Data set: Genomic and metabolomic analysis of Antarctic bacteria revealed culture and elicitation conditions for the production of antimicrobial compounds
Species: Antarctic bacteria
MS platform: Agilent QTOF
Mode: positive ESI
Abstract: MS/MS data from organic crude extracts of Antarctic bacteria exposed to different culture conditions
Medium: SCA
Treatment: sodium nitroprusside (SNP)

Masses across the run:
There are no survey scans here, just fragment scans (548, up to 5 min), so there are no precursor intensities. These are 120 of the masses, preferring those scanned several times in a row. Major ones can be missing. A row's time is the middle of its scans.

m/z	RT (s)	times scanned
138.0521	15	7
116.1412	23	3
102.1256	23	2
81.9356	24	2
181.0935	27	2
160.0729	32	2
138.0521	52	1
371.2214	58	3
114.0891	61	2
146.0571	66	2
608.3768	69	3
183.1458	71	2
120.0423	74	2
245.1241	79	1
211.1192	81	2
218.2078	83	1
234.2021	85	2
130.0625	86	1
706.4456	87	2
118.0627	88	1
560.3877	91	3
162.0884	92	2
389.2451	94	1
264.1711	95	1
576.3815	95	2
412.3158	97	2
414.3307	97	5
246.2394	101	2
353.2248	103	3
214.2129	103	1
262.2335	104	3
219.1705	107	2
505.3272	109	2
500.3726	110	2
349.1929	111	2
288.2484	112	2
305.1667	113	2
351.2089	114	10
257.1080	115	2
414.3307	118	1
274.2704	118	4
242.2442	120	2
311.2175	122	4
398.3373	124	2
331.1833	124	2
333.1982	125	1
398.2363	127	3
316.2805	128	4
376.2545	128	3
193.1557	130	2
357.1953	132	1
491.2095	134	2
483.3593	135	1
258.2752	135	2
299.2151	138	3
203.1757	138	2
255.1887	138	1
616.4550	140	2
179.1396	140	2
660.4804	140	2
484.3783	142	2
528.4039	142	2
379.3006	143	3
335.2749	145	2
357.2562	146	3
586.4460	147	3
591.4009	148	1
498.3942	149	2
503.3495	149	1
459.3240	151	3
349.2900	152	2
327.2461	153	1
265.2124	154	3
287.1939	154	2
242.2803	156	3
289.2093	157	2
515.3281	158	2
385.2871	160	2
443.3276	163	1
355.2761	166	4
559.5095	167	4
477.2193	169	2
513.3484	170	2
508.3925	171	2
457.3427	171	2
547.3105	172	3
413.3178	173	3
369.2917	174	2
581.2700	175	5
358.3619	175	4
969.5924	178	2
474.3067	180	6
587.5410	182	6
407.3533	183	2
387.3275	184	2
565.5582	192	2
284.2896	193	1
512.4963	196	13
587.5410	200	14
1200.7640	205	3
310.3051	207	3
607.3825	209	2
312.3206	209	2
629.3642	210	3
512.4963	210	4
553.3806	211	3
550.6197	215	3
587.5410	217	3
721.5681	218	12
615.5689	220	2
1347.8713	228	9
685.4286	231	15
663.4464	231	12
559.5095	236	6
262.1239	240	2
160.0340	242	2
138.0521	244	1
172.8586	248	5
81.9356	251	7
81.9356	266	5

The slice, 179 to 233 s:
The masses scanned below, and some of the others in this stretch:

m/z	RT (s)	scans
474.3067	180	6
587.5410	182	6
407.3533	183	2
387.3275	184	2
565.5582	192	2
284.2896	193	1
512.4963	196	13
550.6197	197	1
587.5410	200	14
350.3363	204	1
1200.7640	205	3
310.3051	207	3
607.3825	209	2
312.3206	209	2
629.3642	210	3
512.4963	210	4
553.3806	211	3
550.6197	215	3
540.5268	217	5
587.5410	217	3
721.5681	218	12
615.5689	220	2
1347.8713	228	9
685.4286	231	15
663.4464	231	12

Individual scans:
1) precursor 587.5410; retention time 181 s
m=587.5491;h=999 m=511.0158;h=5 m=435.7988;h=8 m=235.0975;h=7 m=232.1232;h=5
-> Best ion formula, uncertain: C36H72N2NaO2+. Another ion of the same compound would help confirm this.

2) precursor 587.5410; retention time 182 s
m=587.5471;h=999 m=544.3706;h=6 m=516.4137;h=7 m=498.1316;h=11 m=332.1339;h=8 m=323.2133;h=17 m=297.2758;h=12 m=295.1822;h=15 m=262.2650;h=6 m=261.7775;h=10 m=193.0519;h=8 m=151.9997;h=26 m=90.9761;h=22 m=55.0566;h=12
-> Best ion formula, uncertain: C36H72N2NaO2+. Another ion of the same compound would help confirm this.

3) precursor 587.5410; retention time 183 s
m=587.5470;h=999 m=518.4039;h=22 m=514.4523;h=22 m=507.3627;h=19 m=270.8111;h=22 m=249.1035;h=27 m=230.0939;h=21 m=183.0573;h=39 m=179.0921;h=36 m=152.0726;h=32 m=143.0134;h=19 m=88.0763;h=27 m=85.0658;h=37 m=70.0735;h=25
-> Best ion formula, uncertain: C36H72N2NaO2+. Another ion of the same compound would help confirm this.

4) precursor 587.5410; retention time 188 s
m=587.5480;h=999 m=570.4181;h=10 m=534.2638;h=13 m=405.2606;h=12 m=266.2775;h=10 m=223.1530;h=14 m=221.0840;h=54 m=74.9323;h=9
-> Composition C36H72N2NaO2+; not identified further. Another ion of the same compound would help confirm this.

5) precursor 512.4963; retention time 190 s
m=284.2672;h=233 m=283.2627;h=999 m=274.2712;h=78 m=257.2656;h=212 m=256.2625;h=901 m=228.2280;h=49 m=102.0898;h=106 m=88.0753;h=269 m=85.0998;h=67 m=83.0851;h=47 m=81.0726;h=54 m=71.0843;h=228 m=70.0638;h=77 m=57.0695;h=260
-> Best ion formula, uncertain: C32H66NO3+. This scan alone may not settle the call.
Fragment ions:
  57.0695 C4H9+
  70.0638 C4H8N+
  71.0843 C5H11+
  83.0851 C6H11+
  85.0998 C6H13+
  88.0753 C4H10NO+
  102.0898 C5H12NO+
  256.2625 C16H34NO+
  274.2712 C16H36NO2+
  283.2627 C18H35O2+

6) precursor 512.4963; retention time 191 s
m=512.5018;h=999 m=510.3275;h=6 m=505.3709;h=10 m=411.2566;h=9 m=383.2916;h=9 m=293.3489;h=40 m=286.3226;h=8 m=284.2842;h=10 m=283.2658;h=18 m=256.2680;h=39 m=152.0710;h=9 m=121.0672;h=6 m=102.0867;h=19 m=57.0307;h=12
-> Best ion formula, uncertain: C32H66NO3+. This scan alone may not settle the call.

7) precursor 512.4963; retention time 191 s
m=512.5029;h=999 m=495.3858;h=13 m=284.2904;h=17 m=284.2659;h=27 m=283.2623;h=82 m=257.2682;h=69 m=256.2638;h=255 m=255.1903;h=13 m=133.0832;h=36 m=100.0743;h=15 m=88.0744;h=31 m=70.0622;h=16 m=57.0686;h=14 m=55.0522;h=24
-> Best ion formula, uncertain: C32H66NO3+. This scan alone may not settle the call.
Fragment ions:
  57.0686 C4H9+
  88.0744 C4H10NO+
  100.0743 C5H10NO+
  256.2638 C16H34NO+
  283.2623 C18H35O2+
  512.5029 precursor

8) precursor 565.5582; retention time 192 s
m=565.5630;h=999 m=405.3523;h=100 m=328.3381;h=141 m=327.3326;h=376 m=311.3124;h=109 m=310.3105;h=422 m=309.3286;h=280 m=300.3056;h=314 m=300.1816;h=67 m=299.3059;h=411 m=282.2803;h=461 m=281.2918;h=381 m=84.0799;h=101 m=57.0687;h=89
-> [M+H]+ of C36H72N2O2; a weak lead is N-[2-(hexadecanoylamino)ethyl]octadecanamide, CCCCCCCCCCCCCCCCCC(=O)NCCNC(=O)CCCCCCCCCCCCCCC or something close to it. This scan alone may not settle the call.
Fragment ions:
  57.0687 C4H9+
  84.0799 C5H10N+
  281.2918 C18H37N2+
  282.2803 C18H36NO+
  299.3059 C18H39N2O+
  309.3286 C20H41N2+
  310.3105 C20H40NO+
  327.3326 C20H43N2O+
  565.5630 precursor

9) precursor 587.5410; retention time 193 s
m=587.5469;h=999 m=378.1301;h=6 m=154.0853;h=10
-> [M+Na]+ of C36H72N2O2; a weak lead is N-[2-(hexadecanoylamino)ethyl]octadecanamide, CCCCCCCCCCCCCCCCCC(=O)NCCNC(=O)CCCCCCCCCCCCCCC or something close to it. Another ion of the same compound would help confirm this.
Fragment ions:
  154.0853 C8H12NO2+
  587.5469 precursor

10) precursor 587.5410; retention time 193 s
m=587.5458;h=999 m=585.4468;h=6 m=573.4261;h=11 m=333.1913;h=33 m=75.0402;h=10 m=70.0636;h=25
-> Composition C36H72N2NaO2+; not identified further. Another ion of the same compound would help confirm this.

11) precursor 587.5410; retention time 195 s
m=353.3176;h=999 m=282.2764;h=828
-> [M+Na]+ of C36H72N2O2; a weak lead is N-[2-(hexadecanoylamino)ethyl]octadecanamide, CCCCCCCCCCCCCCCCCC(=O)NCCNC(=O)CCCCCCCCCCCCCCC or something close to it. Another ion of the same compound would help confirm this.
Fragment ions:
  282.2764 C18H36NO+
  353.3176 C21H41N2O2+

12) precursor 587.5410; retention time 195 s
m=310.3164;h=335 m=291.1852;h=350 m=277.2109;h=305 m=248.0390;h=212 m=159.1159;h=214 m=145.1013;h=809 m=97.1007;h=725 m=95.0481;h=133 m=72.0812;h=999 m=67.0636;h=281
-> Likely formula C36H72N2O2 ([M+Na]+, ion C36H72N2NaO2+). Another ion of the same compound would help confirm this.
Fragment ions:
  72.0812 C4H10N+
  95.0481 C6H7O+
  97.1007 C7H13+
  145.1013 C11H13+
  159.1159 C12H15+
  277.2109 C16H30NaO2+

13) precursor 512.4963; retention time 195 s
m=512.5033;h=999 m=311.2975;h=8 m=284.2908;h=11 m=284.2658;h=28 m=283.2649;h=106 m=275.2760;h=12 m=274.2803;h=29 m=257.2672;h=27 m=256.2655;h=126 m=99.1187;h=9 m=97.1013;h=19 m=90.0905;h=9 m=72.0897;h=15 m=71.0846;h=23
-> Best ion formula, uncertain: C32H66NO3+. This scan alone may not settle the call.

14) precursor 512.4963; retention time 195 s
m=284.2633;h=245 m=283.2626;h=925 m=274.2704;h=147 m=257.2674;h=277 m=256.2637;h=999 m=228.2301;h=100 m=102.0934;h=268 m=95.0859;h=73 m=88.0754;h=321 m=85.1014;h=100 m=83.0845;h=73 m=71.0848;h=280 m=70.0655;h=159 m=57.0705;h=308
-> Best ion formula, uncertain: C32H66NO3+. This scan alone may not settle the call.
Fragment ions:
  57.0705 C4H9+
  70.0655 C4H8N+
  71.0848 C5H11+
  83.0845 C6H11+
  85.1014 C6H13+
  88.0754 C4H10NO+
  95.0859 C7H11+
  228.2301 C14H30NO+
  256.2637 C16H34NO+
  274.2704 C16H36NO2+
  283.2626 C18H35O2+

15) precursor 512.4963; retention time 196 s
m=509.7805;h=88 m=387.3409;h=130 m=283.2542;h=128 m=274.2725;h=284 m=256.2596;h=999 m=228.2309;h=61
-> Best ion formula, uncertain: C32H66NO3+. This scan alone may not settle the call.

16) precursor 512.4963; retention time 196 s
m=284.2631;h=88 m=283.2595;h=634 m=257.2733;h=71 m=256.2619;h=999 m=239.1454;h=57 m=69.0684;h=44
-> Best ion formula, uncertain: C32H66NO3+. This scan alone may not settle the call.
Fragment ions:
  69.0684 C5H9+
  256.2619 C16H34NO+
  283.2595 C18H35O2+

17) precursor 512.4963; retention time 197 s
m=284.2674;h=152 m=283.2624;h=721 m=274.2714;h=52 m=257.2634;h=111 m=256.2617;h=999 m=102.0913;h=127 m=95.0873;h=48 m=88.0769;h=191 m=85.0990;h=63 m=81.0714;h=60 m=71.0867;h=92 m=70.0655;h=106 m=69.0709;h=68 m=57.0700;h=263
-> Small ions: 88.0769 C4H10NO+, 71.0867 C5H11+, 70.0655 C4H8N+, 69.0709 C5H9+, 57.0700 C4H9+.

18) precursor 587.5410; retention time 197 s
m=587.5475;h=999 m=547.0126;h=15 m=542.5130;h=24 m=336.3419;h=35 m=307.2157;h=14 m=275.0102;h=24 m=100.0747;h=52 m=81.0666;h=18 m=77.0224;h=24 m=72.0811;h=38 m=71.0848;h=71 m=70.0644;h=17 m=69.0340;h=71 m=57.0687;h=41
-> Likely formula C36H72N2O2 ([M+Na]+, ion C36H72N2NaO2+). Another ion of the same compound would help confirm this.
Fragment ions:
  57.0687 C4H9+
  69.0340 C4H5O+
  70.0644 C4H8N+
  71.0848 C5H11+
  72.0811 C4H10N+
  100.0747 C5H10NO+
  587.5475 precursor

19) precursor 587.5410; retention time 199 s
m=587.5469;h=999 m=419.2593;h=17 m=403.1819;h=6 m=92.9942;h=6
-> Composition C36H72N2NaO2+; not identified further. Another ion of the same compound would help confirm this.

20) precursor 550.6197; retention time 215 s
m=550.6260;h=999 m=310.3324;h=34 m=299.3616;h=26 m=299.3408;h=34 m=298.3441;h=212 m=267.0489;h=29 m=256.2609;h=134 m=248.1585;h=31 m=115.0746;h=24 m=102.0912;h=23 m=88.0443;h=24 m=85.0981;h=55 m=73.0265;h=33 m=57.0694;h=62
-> Small ions: 73.0265 C3H5O2+, 57.0694 C4H9+.

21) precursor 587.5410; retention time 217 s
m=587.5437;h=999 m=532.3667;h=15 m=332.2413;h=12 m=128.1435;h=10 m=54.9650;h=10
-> Best ion formula, uncertain: C36H72N2NaO2+. Another ion of the same compound would help confirm this.

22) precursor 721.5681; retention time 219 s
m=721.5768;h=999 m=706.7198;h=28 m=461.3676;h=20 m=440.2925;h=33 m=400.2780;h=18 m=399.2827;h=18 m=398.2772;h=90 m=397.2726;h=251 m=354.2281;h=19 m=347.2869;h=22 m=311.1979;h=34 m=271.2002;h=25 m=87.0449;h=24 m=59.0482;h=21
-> Small ions: 87.0449 C4H7O2+, 59.0482 C3H7O+.

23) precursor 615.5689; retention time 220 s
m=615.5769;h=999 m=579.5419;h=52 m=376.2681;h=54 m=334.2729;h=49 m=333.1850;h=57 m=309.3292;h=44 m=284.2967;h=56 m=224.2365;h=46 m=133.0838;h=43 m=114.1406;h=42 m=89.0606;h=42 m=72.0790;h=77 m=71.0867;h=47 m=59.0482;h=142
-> Small ions: 89.0606 C4H9O2+, 72.0790 C4H10N+, 71.0867 C5H11+, 59.0482 C3H7O+.

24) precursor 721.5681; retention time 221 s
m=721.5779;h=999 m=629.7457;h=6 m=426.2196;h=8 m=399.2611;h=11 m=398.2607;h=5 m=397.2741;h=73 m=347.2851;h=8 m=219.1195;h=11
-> Best ion formula, uncertain: C45H78NaO5+.
Structure candidates for C45H78O5 [M+Na]+, most likely first:
  CCCCCCCCCC=CCCCCCCCCCC(=O)OC1CCC2(C)C(CCC3C2CC(O)C2(C)C(C(C)CCC(=O)O)CCC32)C1, p=0.38
  none of these, p=0.62

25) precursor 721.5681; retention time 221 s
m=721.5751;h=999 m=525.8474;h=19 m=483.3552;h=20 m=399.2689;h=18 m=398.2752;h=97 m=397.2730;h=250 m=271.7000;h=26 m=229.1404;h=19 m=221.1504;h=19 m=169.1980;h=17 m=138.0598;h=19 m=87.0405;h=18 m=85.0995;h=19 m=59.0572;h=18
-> Small ions: 85.0995 C6H13+.

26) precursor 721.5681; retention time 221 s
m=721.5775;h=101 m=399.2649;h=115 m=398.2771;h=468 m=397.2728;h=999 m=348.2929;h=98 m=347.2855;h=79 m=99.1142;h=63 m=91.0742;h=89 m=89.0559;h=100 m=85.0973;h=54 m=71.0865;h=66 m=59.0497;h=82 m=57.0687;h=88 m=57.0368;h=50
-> Small ions: 91.0742 C4H11O2+, 71.0865 C5H11+, 59.0497 C3H7O+, 57.0687 C4H9+.

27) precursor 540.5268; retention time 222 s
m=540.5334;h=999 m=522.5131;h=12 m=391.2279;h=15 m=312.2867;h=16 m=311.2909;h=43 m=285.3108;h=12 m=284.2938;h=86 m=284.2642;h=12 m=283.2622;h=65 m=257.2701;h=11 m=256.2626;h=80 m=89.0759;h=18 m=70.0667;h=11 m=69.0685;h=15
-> Best ion formula, uncertain: C34H70NO3+. This scan alone may not settle the call.
Fragment ions:
  69.0685 C5H9+
  256.2626 C16H34NO+
  283.2622 C18H35O2+
  284.2938 C18H38NO+
  311.2909 C20H39O2+
  312.2867 C19H38NO2+
  540.5334 precursor

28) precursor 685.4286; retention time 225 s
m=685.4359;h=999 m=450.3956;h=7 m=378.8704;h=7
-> Composition C42H63NaO4P+; not identified further. Another ion of the same compound would help confirm this.

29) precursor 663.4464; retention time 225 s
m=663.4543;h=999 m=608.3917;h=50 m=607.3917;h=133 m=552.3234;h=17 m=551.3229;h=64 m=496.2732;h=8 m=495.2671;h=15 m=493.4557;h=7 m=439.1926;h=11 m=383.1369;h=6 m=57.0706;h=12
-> [M+H]+ of C42H63O4P, probably Tris(2,4-di-tert-butylphenyl)phosphate, CC(C)(C)c1ccc(OP(=O)(Oc2ccc(C(C)(C)C)cc2C(C)(C)C)Oc2ccc(C(C)(C)C)cc2C(C)(C)C)c(C(C)(C)C)c1.
Fragment ions:
  57.0706 C4H9+ from *C(C)(C)C
  383.1369 C22H24O4P+
  495.2671 C30H40O4P+
  551.3229 C34H48O4P+
  607.3917 C38H56O4P+ loss of C4H8
  663.4543 precursor
Structure candidates for C42H63O4P [M+H]+, most likely first:
  Tris(2,4-di-tert-butylphenyl)phosphate, CC(C)(C)c1ccc(OP(=O)(Oc2ccc(C(C)(C)C)cc2C(C)(C)C)Oc2ccc(C(C)(C)C)cc2C(C)(C)C)c(C(C)(C)C)c1, p=0.88
  none of these, p=0.12

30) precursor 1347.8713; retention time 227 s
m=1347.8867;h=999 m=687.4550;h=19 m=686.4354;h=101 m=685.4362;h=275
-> Appears at about the same time as scan 29, and together they fit one molecule, C42H63O4P, as [M+H]+ there and [2M+Na]+ here. That would make the ion C84H126NaO8P2+.

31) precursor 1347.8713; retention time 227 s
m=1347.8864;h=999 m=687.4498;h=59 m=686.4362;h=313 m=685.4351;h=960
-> Appears at about the same time as scan 29, and together they fit one molecule, C42H63O4P, as [M+H]+ there and [2M+Na]+ here. The ion is then C84H126NaO8P2+.

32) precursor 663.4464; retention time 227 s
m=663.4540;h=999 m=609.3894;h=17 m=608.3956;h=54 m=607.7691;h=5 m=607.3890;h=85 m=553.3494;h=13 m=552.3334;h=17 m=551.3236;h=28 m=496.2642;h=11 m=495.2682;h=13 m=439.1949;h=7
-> [M+H]+ of C42H63O4P, probably Tris(2,4-di-tert-butylphenyl)phosphate, CC(C)(C)c1ccc(OP(=O)(Oc2ccc(C(C)(C)C)cc2C(C)(C)C)Oc2ccc(C(C)(C)C)cc2C(C)(C)C)c(C(C)(C)C)c1.
Fragment ions:
  495.2682 C30H40O4P+
  551.3236 C34H48O4P+
  607.3890 C38H56O4P+ loss of C4H8
  663.4540 precursor
Structure candidates for C42H63O4P [M+H]+, most likely first:
  Tris(2,4-di-tert-butylphenyl)phosphate, CC(C)(C)c1ccc(OP(=O)(Oc2ccc(C(C)(C)C)cc2C(C)(C)C)Oc2ccc(C(C)(C)C)cc2C(C)(C)C)c(C(C)(C)C)c1, p=0.88
  none of these, p=0.12

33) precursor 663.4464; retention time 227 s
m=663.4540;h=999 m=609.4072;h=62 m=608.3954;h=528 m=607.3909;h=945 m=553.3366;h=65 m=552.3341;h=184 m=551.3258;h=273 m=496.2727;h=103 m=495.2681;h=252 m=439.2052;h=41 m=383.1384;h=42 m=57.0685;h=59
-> [M+H]+ of C42H63O4P, probably Tris(2,4-di-tert-butylphenyl)phosphate, CC(C)(C)c1ccc(OP(=O)(Oc2ccc(C(C)(C)C)cc2C(C)(C)C)Oc2ccc(C(C)(C)C)cc2C(C)(C)C)c(C(C)(C)C)c1.
Fragment ions:
  57.0685 C4H9+ from *C(C)(C)C
  383.1384 C22H24O4P+
  439.2052 C26H32O4P+
  495.2681 C30H40O4P+
  551.3258 C34H48O4P+
  607.3909 C38H56O4P+ loss of C4H8
  609.4072 C38H58O4P+ loss of C4H6
  663.4540 precursor
Structure candidates for C42H63O4P [M+H]+, most likely first:
  Tris(2,4-di-tert-butylphenyl)phosphate, CC(C)(C)c1ccc(OP(=O)(Oc2ccc(C(C)(C)C)cc2C(C)(C)C)Oc2ccc(C(C)(C)C)cc2C(C)(C)C)c(C(C)(C)C)c1, p=0.88
  none of these, p=0.12

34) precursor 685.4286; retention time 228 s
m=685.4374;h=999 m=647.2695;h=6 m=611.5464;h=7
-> Comes out with scan 29, and the two masses fit one molecule, C42H63O4P, as [M+H]+ there and [M+Na]+ here. That would make the ion C42H63NaO4P+.

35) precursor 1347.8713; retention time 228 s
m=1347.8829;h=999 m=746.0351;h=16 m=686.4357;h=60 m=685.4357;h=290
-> Comes out with scan 29, and together they fit one molecule, C42H63O4P, as [M+H]+ there and [2M+Na]+ here. The ion is then C84H126NaO8P2+.

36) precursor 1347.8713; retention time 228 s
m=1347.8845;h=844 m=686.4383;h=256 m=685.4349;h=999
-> Comes out with scan 29, and the two masses fit one molecule, C42H63O4P, as [M+H]+ there and [2M+Na]+ here. So this ion is probably C84H126NaO8P2+.

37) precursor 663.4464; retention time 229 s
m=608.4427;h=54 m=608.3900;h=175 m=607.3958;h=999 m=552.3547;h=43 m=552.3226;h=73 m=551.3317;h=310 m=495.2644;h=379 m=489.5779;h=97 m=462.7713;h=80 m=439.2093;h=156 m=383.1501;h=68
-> Best ion formula, uncertain: C42H64O4P+. This scan alone may not settle the call.

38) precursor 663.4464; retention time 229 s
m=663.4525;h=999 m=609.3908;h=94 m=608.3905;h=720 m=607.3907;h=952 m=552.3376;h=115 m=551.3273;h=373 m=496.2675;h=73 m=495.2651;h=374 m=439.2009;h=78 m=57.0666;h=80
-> [M+H]+ of C42H63O4P, probably Tris(2,4-di-tert-butylphenyl)phosphate, CC(C)(C)c1ccc(OP(=O)(Oc2ccc(C(C)(C)C)cc2C(C)(C)C)Oc2ccc(C(C)(C)C)cc2C(C)(C)C)c(C(C)(C)C)c1.
Fragment ions:
  439.2009 C26H32O4P+
  495.2651 C30H40O4P+
  551.3273 C34H48O4P+
  607.3907 C38H56O4P+ loss of C4H8
  663.4525 precursor
Structure candidates for C42H63O4P [M+H]+, most likely first:
  Tris(2,4-di-tert-butylphenyl)phosphate, CC(C)(C)c1ccc(OP(=O)(Oc2ccc(C(C)(C)C)cc2C(C)(C)C)Oc2ccc(C(C)(C)C)cc2C(C)(C)C)c(C(C)(C)C)c1, p=0.88
  none of these, p=0.12

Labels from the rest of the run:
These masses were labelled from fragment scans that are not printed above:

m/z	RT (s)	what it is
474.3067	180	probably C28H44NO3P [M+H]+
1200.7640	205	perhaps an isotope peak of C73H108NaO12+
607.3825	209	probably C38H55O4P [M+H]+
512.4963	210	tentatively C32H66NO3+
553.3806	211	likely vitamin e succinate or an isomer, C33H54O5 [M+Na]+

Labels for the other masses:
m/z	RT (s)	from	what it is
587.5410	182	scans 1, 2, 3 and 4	tentatively C36H72N2NaO2+
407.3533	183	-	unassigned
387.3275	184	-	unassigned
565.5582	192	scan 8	tentatively N-[2-(hexadecanoylamino)ethyl]octadecanamide or an isomer, C36H72N2O2 [M+H]+, usually a lab contaminant
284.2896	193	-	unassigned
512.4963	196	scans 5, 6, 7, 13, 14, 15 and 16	tentatively C32H66NO3+
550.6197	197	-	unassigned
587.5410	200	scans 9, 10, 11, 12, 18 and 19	tentatively N-[2-(hexadecanoylamino)ethyl]octadecanamide or an isomer, C36H72N2O2 [M+Na]+, usually a lab contaminant
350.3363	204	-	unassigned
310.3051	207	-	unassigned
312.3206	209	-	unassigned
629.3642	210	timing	probably [M+Na]+ of the molecule that gives 607.3825 (C38H55O4P)
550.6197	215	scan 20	unassigned
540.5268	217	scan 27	tentatively C34H70NO3+
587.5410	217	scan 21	tentatively C36H72N2NaO2+
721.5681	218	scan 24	tentatively C45H78NaO5+
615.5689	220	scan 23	unassigned
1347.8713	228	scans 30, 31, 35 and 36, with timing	probably [2M+Na]+ of the molecule that gives 663.4464 (likely Tris(2,4-di-tert-butylphenyl)phosphate), usually a lab contaminant
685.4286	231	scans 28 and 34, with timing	probably [M+Na]+ of the molecule that gives 663.4464 (likely Tris(2,4-di-tert-butylphenyl)phosphate), usually a lab contaminant
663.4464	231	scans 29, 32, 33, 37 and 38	likely Tris(2,4-di-tert-butylphenyl)phosphate, C42H63O4P [M+H]+, usually a lab contaminant

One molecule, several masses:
- At 209 s, 2 masses probably come from one molecule, C38H55O4P: 607.3825 [M+H]+ and 629.3642 [M+Na]+.
- At 231 s, 3 masses probably come from one molecule, likely Tris(2,4-di-tert-butylphenyl)phosphate (C42H63O4P), usually a lab contaminant: 663.4464 [M+H]+, 685.4286 [M+Na]+ and 1347.8713 [2M+Na]+.